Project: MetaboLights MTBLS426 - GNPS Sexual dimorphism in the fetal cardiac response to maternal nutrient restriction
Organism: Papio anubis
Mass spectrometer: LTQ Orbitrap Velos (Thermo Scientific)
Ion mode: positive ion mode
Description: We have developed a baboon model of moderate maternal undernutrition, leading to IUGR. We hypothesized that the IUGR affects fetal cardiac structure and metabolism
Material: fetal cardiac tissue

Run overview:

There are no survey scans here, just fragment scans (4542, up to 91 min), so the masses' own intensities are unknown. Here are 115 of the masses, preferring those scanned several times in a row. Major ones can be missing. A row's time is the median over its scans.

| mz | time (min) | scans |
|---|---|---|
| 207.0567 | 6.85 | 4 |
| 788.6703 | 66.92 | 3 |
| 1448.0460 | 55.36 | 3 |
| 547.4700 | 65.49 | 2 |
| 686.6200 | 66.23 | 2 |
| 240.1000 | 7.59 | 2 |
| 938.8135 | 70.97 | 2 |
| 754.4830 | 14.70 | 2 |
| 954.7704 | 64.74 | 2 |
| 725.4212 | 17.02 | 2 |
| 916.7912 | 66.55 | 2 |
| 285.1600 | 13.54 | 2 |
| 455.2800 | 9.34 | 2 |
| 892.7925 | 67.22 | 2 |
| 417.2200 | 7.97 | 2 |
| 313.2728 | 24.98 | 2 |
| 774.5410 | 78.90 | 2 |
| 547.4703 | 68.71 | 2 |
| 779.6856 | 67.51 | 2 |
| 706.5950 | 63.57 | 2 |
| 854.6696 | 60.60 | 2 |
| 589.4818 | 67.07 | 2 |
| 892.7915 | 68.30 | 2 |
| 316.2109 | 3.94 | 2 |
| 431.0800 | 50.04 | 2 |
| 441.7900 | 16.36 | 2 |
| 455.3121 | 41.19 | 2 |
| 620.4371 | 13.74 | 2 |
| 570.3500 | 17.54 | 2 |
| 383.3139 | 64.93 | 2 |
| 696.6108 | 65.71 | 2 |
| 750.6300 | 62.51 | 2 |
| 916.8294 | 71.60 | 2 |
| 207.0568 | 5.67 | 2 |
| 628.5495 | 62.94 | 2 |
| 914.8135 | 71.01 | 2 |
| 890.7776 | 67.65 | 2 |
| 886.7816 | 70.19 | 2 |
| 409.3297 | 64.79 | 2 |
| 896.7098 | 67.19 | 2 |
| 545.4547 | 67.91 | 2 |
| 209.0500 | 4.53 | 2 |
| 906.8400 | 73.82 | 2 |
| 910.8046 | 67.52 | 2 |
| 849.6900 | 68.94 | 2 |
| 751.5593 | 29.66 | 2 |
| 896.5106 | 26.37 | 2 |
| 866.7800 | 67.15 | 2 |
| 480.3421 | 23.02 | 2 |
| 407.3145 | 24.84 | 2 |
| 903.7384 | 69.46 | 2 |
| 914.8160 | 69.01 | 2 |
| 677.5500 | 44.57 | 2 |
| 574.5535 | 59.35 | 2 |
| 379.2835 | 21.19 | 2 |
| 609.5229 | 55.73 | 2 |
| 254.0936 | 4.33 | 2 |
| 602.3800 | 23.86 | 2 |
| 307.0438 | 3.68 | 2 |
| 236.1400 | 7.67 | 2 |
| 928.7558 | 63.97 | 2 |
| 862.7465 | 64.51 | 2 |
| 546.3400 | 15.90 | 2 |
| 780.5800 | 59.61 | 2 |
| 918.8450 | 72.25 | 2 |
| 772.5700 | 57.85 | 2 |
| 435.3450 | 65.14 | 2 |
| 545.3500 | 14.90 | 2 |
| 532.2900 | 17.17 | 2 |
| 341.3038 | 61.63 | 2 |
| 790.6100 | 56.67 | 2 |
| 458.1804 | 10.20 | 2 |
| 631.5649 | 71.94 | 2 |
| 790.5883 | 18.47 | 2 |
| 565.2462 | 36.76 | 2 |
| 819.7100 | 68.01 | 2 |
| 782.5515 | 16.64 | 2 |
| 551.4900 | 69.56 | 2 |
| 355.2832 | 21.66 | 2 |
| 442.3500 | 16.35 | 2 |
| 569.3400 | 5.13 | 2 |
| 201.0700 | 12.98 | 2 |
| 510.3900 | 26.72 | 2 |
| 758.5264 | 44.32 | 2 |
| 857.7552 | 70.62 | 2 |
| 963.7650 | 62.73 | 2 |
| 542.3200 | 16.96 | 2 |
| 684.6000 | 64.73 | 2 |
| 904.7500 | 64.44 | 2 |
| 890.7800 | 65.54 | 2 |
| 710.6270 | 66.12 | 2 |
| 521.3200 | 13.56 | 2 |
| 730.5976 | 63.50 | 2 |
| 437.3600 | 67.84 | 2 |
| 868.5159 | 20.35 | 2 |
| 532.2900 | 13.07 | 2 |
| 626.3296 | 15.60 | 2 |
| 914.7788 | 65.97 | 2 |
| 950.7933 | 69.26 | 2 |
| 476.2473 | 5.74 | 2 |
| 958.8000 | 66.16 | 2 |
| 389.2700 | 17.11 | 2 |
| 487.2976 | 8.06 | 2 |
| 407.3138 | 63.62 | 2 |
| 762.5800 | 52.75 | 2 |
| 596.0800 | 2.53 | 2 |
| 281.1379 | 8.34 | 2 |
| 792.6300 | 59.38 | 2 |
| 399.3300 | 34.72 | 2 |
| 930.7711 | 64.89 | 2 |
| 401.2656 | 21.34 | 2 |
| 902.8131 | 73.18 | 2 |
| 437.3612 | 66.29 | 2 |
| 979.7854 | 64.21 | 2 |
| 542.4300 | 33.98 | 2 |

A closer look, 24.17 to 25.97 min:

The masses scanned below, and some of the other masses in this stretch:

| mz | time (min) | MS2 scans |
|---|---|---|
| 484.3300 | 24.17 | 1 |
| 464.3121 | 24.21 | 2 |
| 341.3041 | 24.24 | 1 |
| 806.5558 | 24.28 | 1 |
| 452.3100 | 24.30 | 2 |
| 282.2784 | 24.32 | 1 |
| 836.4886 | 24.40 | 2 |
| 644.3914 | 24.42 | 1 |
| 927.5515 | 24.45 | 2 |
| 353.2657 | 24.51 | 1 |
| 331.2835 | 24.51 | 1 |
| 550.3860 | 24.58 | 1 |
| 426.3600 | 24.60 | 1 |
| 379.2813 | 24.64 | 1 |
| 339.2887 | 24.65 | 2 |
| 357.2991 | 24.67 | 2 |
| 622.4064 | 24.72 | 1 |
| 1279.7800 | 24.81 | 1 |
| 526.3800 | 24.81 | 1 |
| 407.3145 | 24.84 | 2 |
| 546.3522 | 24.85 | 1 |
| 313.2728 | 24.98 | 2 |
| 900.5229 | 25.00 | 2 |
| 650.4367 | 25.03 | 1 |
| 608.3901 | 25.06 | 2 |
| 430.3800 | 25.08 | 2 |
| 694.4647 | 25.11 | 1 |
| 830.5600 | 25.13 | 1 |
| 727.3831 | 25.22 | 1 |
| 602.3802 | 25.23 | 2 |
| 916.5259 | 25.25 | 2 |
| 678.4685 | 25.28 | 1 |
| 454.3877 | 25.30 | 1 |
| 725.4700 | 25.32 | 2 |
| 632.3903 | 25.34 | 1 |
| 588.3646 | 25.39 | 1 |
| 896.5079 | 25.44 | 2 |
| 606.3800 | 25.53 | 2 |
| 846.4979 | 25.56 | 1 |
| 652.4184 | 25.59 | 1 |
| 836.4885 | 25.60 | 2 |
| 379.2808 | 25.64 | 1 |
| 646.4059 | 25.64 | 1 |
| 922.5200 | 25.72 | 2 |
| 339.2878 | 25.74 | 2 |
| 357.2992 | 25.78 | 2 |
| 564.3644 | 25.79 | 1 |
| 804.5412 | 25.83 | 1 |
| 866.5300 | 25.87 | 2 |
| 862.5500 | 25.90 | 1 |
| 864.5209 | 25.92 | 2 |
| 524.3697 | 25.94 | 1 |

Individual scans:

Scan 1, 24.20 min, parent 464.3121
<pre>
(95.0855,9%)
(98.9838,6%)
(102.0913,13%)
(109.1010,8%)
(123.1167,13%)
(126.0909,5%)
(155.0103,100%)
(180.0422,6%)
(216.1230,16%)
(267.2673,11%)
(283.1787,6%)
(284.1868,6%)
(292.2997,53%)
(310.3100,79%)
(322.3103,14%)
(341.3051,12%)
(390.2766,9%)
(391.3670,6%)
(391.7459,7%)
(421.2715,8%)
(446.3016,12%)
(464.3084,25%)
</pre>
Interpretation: C23H47NO6P+; most likely C23H46NO6P as [M+H]+. No structure assigned. Confidence 0.75. Likely class: Glycerophospholipids.
Peak assignments:
  464.3084 = C23H47NO6P+ precursor
  446.3016 = C23H45NO5P+ (H2O lost)
  421.2715 = C21H42O6P+ (C2H5N lost)
  390.2766 = C20H41NO4P+ (C3H6O2 lost)
  341.3051 = C21H41O3+
  322.3103 = C21H40NO+
  310.3100 = C20H40NO+
  292.2997 = C20H38N+
  267.2673 = C18H35O+
  180.0422 = C5H11NO4P+
  155.0103 = C3H8O5P+
  126.0909 = C7H12NO+
  123.1167 = C9H15+
  109.1010 = C8H13+
  102.0913 = C5H12NO+
  98.9838 = H4O4P+
  95.0855 = C7H11+

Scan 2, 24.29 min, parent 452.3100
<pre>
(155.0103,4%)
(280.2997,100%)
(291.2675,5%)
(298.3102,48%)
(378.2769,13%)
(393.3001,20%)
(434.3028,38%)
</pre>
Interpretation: Tentatively the lipid LPE O-17:1 (C22H46NO6P, [M+H]+). Confidence 0.63.
Peak assignments:
  434.3028 = C22H45NO5P+ (H2O lost)
  378.2769 = C19H41NO4P+ (C3H6O2 lost)
  298.3102 = C19H40NO+
  291.2675 = C20H35O+
  280.2997 = C19H38N+
  155.0103 = C3H8O5P+

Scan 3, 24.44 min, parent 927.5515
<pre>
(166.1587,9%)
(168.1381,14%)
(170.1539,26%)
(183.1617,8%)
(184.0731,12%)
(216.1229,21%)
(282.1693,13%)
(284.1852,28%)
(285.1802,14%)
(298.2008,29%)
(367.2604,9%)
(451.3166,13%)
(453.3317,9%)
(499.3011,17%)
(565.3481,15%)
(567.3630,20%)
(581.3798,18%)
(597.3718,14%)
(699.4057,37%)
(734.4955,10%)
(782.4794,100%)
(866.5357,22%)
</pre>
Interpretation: Fragments with one fitting formula: 166.1587 C11H20N+. No formula scored well. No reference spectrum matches.

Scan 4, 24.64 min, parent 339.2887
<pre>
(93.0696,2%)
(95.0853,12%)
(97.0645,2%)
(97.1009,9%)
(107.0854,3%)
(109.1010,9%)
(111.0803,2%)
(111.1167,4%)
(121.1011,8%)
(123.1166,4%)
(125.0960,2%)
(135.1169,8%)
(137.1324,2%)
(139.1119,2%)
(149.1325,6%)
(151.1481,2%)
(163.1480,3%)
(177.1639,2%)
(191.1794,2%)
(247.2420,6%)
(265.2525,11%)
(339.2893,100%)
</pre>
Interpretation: Ion formula C21H39O3+; adduct and structure open. Confidence 1.00.
Peak assignments:
  339.2893 = C21H39O3+ precursor
  265.2525 = C18H33O+ (C3H6O2 lost)
  247.2420 = C18H31+ (C3H8O3 lost)
  191.1794 = C14H23+
  177.1639 = C13H21+
  163.1480 = C12H19+
  151.1481 = C11H19+
  149.1325 = C11H17+
  139.1119 = C9H15O+
  137.1324 = C10H17+
  135.1169 = C10H15+
  125.0960 = C8H13O+
  123.1166 = C9H15+
  121.1011 = C9H13+
  111.1167 = C8H15+
  111.0803 = C7H11O+
  109.1010 = C8H13+
  107.0854 = C8H11+
  97.1009 = C7H13+
  97.0645 = C6H9O+
  95.0853 = C7H11+
  93.0696 = C7H9+

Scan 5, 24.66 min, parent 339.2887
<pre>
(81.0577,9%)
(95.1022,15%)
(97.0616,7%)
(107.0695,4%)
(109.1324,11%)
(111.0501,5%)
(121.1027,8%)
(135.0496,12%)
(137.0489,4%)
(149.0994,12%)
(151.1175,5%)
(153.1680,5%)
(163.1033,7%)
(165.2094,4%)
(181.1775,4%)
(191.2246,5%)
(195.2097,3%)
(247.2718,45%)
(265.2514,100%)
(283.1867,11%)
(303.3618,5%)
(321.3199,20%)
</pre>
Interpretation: C21H39O3+; most likely C21H38O3 as [M+H]+. No structure assigned. Much of the strong signal is not assigned to this ion.

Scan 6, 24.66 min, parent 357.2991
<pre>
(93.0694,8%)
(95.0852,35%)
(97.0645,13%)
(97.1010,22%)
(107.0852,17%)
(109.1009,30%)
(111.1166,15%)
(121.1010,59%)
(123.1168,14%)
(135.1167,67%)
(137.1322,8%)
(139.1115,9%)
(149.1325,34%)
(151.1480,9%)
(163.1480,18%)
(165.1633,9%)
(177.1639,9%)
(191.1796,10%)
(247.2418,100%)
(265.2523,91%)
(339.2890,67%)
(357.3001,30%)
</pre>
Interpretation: C21H41O4+; most likely C21H40O4 as [M+H]+. No structure assigned. Confidence 0.99. Likely class: Glycerolipids.
Peak assignments:
  357.3001 = C21H41O4+ precursor
  339.2890 = C21H39O3+ (H2O lost)
  265.2523 = C18H33O+ (C3H8O3 lost)
  247.2418 = C18H31+
  191.1796 = C14H23+
  177.1639 = C13H21+
  165.1633 = C12H21+
  163.1480 = C12H19+
  151.1480 = C11H19+
  149.1325 = C11H17+
  139.1115 = C9H15O+
  137.1322 = C10H17+
  135.1167 = C10H15+
  123.1168 = C9H15+
  121.1010 = C9H13+
  111.1166 = C8H15+
  109.1009 = C8H13+
  107.0852 = C8H11+
  97.1010 = C7H13+
  97.0645 = C6H9O+
  95.0852 = C7H11+
  93.0694 = C7H9+

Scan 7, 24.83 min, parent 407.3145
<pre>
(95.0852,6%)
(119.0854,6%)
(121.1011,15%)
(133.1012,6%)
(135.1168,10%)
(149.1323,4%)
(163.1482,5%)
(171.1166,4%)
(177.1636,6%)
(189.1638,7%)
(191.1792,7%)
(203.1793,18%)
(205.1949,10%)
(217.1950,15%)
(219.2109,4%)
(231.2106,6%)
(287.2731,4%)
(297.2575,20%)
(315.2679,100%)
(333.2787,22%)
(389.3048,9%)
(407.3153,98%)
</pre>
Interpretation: C25H43O4+; most likely C25H42O4 as [M+H]+. No structure assigned. Confidence 0.97.
Peak assignments:
  407.3153 = C25H43O4+ precursor
  389.3048 = C25H41O3+ (H2O lost)
  333.2787 = C22H37O2+ (C3H6O2 lost)
  315.2679 = C22H35O+ (C3H8O3 lost)
  297.2575 = C22H33+
  287.2731 = C21H35+
  231.2106 = C17H27+
  219.2109 = C16H27+
  217.1950 = C16H25+
  205.1949 = C15H25+
  203.1793 = C15H23+
  191.1792 = C14H23+
  189.1638 = C14H21+
  177.1636 = C13H21+
  171.1166 = C13H15+
  163.1482 = C12H19+
  149.1323 = C11H17+
  135.1168 = C10H15+
  133.1012 = C10H13+
  121.1011 = C9H13+
  119.0854 = C9H11+
  95.0852 = C7H11+

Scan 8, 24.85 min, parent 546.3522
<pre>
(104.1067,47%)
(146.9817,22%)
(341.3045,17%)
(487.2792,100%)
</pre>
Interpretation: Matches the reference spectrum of LPC 18:0: C26H54NO7P, ion [M+Na]+. Branching and the place of the chain on the backbone are not determined.
Peak assignments:
  487.2792 = C23H45NaO7P+ (C3H9N lost)
  341.3045 = C21H41O3+
  146.9817 = C2H5NaO4P+
  104.1067 = C5H14NO+

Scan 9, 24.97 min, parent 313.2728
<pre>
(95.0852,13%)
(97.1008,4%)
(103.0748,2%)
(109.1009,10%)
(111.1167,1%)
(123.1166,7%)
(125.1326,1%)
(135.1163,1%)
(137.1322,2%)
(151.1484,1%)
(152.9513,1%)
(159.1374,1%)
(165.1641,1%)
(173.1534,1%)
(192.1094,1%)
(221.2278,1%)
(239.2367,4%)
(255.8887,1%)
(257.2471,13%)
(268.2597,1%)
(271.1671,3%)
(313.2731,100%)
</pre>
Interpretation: Likely the lipid MG 16:0 (C19H38O4, [M+H-H2O]+). Confidence 0.73.
Peak assignments:
  313.2731 = C19H37O3+ precursor
  257.2471 = C16H33O2+ (C3H4O lost)
  239.2367 = C16H31O+ (C3H6O2 lost)
  173.1534 = C10H21O2+
  165.1641 = C12H21+
  159.1374 = C9H19O2+
  151.1484 = C11H19+
  137.1322 = C10H17+
  135.1163 = C10H15+
  125.1326 = C9H17+
  123.1166 = C9H15+
  111.1167 = C8H15+
  109.1009 = C8H13+
  103.0748 = C5H11O2+
  97.1008 = C7H13+
  95.0852 = C7H11+

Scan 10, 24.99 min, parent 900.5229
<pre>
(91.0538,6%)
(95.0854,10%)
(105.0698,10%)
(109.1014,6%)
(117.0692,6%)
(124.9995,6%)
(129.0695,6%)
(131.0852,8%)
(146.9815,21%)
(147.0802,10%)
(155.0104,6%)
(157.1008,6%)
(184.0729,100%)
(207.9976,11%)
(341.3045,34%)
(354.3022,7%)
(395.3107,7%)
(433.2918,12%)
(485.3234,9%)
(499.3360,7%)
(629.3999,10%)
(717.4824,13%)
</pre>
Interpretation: Fragments with one fitting formula: 157.1008 C12H13+, 131.0852 C10H11+, 129.0695 C10H9+, 117.0692 C9H9+, 109.1014 C8H13+, 105.0698 C8H9+, 95.0854 C7H11+, 91.0538 C7H7+. No formula scored well. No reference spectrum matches.

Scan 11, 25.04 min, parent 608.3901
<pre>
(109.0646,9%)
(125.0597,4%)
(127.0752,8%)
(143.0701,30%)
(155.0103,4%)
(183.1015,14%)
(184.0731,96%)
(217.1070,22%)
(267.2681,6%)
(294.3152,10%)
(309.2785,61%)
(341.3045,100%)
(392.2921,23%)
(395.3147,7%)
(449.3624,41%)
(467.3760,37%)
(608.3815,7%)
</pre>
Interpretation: Tentative composition C30H59NO9P+. Confidence 0.77.
Peak assignments:
  449.3624 = C28H49O4+
  395.3147 = C24H43O4+
  392.2921 = C20H43NO4P+
  341.3045 = C21H41O3+
  309.2785 = C20H37O2+
  294.3152 = C20H40N+
  267.2681 = C18H35O+
  217.1070 = C10H17O5+
  184.0731 = C5H15NO4P+
  183.1015 = C10H15O3+
  155.0103 = C3H8O5P+
  143.0701 = C7H11O3+
  127.0752 = C7H11O2+
  109.0646 = C7H9O+

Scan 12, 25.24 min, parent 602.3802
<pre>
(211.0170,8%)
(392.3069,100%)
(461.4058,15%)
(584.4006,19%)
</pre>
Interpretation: Likely the lipid PE 26:3 (C31H56NO8P, [M+H]+). A better scan would help confirm this. Confidence 0.82.

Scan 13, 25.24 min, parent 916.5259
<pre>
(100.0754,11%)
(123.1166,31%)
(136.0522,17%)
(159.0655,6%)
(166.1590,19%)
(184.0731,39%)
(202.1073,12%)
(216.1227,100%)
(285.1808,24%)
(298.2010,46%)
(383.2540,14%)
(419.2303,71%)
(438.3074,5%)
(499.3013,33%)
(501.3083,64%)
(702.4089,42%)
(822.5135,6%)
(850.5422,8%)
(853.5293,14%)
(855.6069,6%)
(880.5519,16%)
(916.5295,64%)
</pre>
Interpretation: Mass differences fit HCl to 880.5519. Fragments with one fitting formula: 166.1590 C11H20N+, 123.1166 C9H15+. No formula scored well. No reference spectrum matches.

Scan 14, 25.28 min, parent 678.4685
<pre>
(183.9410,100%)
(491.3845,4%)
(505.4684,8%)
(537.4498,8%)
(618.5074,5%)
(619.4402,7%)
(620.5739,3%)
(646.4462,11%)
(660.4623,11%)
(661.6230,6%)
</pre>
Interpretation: Tentative composition C35H69NO9P+. Confidence 0.55.
Peak assignments:
  660.4623 = C35H67NO8P+ (H2O lost)
  646.4462 = C34H65NO8P+ (CH4O lost)
  537.4498 = C33H61O5+

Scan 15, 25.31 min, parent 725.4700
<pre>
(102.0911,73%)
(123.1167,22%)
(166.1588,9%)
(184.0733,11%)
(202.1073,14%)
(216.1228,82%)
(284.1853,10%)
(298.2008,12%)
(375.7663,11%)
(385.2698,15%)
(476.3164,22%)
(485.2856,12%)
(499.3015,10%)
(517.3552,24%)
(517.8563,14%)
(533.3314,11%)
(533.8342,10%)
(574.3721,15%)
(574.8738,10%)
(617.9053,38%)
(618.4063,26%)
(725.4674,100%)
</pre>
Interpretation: Fragments with one fitting formula: 166.1588 C11H20N+, 123.1167 C9H15+. No formula scored well. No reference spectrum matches.

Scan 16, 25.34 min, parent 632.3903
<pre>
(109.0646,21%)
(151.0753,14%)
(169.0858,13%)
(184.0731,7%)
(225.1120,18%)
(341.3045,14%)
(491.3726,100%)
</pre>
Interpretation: Ion formula C32H59NO9P+; adduct and structure open. Confidence 0.92.
Peak assignments:
  491.3726 = C30H51O5+
  341.3045 = C21H41O3+
  225.1120 = C12H17O4+
  184.0731 = C5H15NO4P+
  169.0858 = C9H13O3+
  151.0753 = C9H11O2+
  109.0646 = C7H9O+

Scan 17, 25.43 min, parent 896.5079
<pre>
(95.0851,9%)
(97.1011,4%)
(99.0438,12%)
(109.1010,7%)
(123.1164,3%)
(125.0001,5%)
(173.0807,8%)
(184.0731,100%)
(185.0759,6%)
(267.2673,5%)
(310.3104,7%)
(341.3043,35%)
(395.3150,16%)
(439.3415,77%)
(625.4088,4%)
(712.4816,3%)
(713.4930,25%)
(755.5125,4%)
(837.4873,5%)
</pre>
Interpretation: Fragments with one fitting formula: 109.1010 C8H13+, 95.0851 C7H11+. No formula scored well. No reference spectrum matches.

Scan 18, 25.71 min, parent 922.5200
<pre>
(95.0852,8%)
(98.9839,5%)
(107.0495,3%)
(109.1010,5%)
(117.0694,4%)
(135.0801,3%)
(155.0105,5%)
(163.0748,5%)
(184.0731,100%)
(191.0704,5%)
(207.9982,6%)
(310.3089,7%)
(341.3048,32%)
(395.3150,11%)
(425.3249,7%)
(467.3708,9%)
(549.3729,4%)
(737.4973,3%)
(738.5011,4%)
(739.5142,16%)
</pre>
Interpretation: Fragments with one fitting formula: 109.1010 C8H13+, 95.0852 C7H11+. No formula scored well. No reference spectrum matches.

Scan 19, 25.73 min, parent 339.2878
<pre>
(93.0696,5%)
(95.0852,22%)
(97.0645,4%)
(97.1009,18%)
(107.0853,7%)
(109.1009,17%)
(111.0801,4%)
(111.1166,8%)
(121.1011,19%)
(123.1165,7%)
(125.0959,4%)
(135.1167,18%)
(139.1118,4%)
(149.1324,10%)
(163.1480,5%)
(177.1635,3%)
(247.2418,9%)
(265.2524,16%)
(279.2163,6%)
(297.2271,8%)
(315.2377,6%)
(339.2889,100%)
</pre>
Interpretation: Ion formula C21H39O3+; adduct and structure open. Confidence 1.00.
Peak assignments:
  339.2889 = C21H39O3+ precursor
  265.2524 = C18H33O+ (C3H6O2 lost)
  247.2418 = C18H31+ (C3H8O3 lost)
  177.1635 = C13H21+
  163.1480 = C12H19+
  149.1324 = C11H17+
  139.1118 = C9H15O+
  135.1167 = C10H15+
  125.0959 = C8H13O+
  123.1165 = C9H15+
  121.1011 = C9H13+
  111.1166 = C8H15+
  111.0801 = C7H11O+
  109.1009 = C8H13+
  107.0853 = C8H11+
  97.1009 = C7H13+
  97.0645 = C6H9O+
  95.0852 = C7H11+
  93.0696 = C7H9+

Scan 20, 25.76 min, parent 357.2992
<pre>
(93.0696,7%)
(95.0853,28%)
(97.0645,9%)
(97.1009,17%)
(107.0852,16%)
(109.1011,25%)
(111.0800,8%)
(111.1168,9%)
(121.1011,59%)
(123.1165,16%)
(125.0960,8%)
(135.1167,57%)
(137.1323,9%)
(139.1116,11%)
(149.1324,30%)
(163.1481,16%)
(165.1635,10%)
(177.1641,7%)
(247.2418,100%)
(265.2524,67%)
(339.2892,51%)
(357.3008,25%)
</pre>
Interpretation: MG 18:1, C21H40O4, [M+H]+ (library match).
Peak assignments:
  357.3008 = C21H41O4+ precursor
  339.2892 = C21H39O3+ (H2O lost)
  265.2524 = C18H33O+ (C3H8O3 lost)
  247.2418 = C18H31+
  177.1641 = C13H21+
  165.1635 = C12H21+
  163.1481 = C12H19+
  149.1324 = C11H17+
  139.1116 = C9H15O+
  137.1323 = C10H17+
  135.1167 = C10H15+
  125.0960 = C8H13O+
  123.1165 = C9H15+
  121.1011 = C9H13+
  111.1168 = C8H15+
  111.0800 = C7H11O+
  109.1011 = C8H13+
  107.0852 = C8H11+
  97.1009 = C7H13+
  97.0645 = C6H9O+
  95.0853 = C7H11+
  93.0696 = C7H9+

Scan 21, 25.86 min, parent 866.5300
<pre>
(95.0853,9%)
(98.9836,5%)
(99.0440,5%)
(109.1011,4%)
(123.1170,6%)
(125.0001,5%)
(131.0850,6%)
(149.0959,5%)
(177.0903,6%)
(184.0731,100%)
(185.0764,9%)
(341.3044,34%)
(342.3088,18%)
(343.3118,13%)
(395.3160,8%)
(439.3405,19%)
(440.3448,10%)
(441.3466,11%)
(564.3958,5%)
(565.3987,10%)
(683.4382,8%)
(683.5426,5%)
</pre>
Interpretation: Fragments with one fitting formula: 131.0850 C10H11+, 123.1170 C9H15+, 99.0440 C5H7O2+, 95.0853 C7H11+. No formula scored well. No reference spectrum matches.

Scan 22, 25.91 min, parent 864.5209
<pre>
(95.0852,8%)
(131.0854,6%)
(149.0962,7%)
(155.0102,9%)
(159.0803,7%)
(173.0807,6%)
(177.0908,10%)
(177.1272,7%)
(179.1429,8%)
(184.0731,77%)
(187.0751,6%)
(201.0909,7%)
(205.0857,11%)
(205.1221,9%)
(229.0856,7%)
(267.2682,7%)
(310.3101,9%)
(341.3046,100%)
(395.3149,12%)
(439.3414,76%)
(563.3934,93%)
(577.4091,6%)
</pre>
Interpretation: Fragments with one fitting formula: 149.0962 C10H13O+, 131.0854 C10H11+, 95.0852 C7H11+. No formula scored well. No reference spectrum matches.

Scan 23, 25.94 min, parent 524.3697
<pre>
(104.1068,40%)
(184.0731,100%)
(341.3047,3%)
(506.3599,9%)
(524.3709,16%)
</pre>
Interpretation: Level 3: LPC 18:0 | C26H54NO7P | [M+H]+.
Peak assignments:
  524.3709 = C26H55NO7P+ precursor
  506.3599 = C26H53NO6P+ (H2O lost)
  184.0731 = C5H15NO4P+
  104.1068 = C5H14NO+

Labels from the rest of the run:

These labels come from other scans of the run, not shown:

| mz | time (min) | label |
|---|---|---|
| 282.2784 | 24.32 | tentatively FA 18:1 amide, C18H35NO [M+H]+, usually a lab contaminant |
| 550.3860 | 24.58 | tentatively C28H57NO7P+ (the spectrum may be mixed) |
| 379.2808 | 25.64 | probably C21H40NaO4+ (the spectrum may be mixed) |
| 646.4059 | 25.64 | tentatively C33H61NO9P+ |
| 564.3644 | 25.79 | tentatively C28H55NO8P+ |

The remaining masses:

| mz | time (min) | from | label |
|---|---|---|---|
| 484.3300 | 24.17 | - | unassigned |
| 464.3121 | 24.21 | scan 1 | probably C23H46NO6P [M+H]+ |
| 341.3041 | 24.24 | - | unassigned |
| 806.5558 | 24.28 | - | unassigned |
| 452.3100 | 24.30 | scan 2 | tentatively LPE O-17:1, C22H46NO6P [M+H]+ |
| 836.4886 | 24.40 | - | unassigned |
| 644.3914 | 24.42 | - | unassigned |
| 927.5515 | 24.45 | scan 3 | unassigned |
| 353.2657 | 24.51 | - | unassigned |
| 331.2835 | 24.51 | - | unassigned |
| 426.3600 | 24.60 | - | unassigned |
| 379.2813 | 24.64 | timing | probably [M+Na]+ of the molecule that gives 357.2991 (C21H40O4) |
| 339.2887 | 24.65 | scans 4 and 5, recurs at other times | probably C21H38O3 [M+H]+ (the spectrum may be mixed) (perhaps background, or a peak's tail) |
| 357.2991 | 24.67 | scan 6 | probably C21H40O4 [M+H]+ |
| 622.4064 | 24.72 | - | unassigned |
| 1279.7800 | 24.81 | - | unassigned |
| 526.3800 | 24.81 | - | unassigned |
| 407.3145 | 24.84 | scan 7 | probably C25H42O4 [M+H]+ |
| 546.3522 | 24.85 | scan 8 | putatively LPC 18:0, C26H54NO7P [M+Na]+ |
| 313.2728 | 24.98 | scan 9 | likely MG 16:0, C19H38O4 [M+H-H2O]+ |
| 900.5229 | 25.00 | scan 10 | unassigned |
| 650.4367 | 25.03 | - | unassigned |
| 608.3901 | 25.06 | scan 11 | tentatively C30H59NO9P+ |
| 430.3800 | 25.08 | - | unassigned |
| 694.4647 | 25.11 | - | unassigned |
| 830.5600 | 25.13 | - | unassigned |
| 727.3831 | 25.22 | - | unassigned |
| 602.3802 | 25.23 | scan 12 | likely PE 26:3, C31H56NO8P [M+H]+ |
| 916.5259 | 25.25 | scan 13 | unassigned |
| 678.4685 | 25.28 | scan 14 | tentatively C35H69NO9P+ |
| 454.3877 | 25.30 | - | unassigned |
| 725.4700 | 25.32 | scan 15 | unassigned |
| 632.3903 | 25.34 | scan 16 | C32H59NO9P+ |
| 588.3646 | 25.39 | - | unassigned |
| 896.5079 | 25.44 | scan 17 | unassigned |
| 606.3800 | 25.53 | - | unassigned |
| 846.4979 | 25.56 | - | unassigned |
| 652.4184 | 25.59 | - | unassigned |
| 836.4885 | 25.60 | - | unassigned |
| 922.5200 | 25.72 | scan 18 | unassigned |
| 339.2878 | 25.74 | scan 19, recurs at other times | C21H39O3+ (perhaps background, or a peak's tail) |
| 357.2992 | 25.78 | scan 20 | putatively MG 18:1, C21H40O4 [M+H]+ |
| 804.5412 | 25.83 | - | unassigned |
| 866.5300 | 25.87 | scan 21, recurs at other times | unassigned (perhaps background, or a peak's tail) |
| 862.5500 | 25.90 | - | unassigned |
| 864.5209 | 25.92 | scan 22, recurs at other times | unassigned (perhaps background, or a peak's tail) |
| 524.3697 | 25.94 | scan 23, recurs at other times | LPC 18:0, C26H54NO7P [M+H]+ (perhaps background, or a peak's tail) |

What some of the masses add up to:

- At 24.67 min, 2 masses probably come from one molecule, C21H40O4: 357.2991 [M+H]+ and 379.2813 [M+Na]+.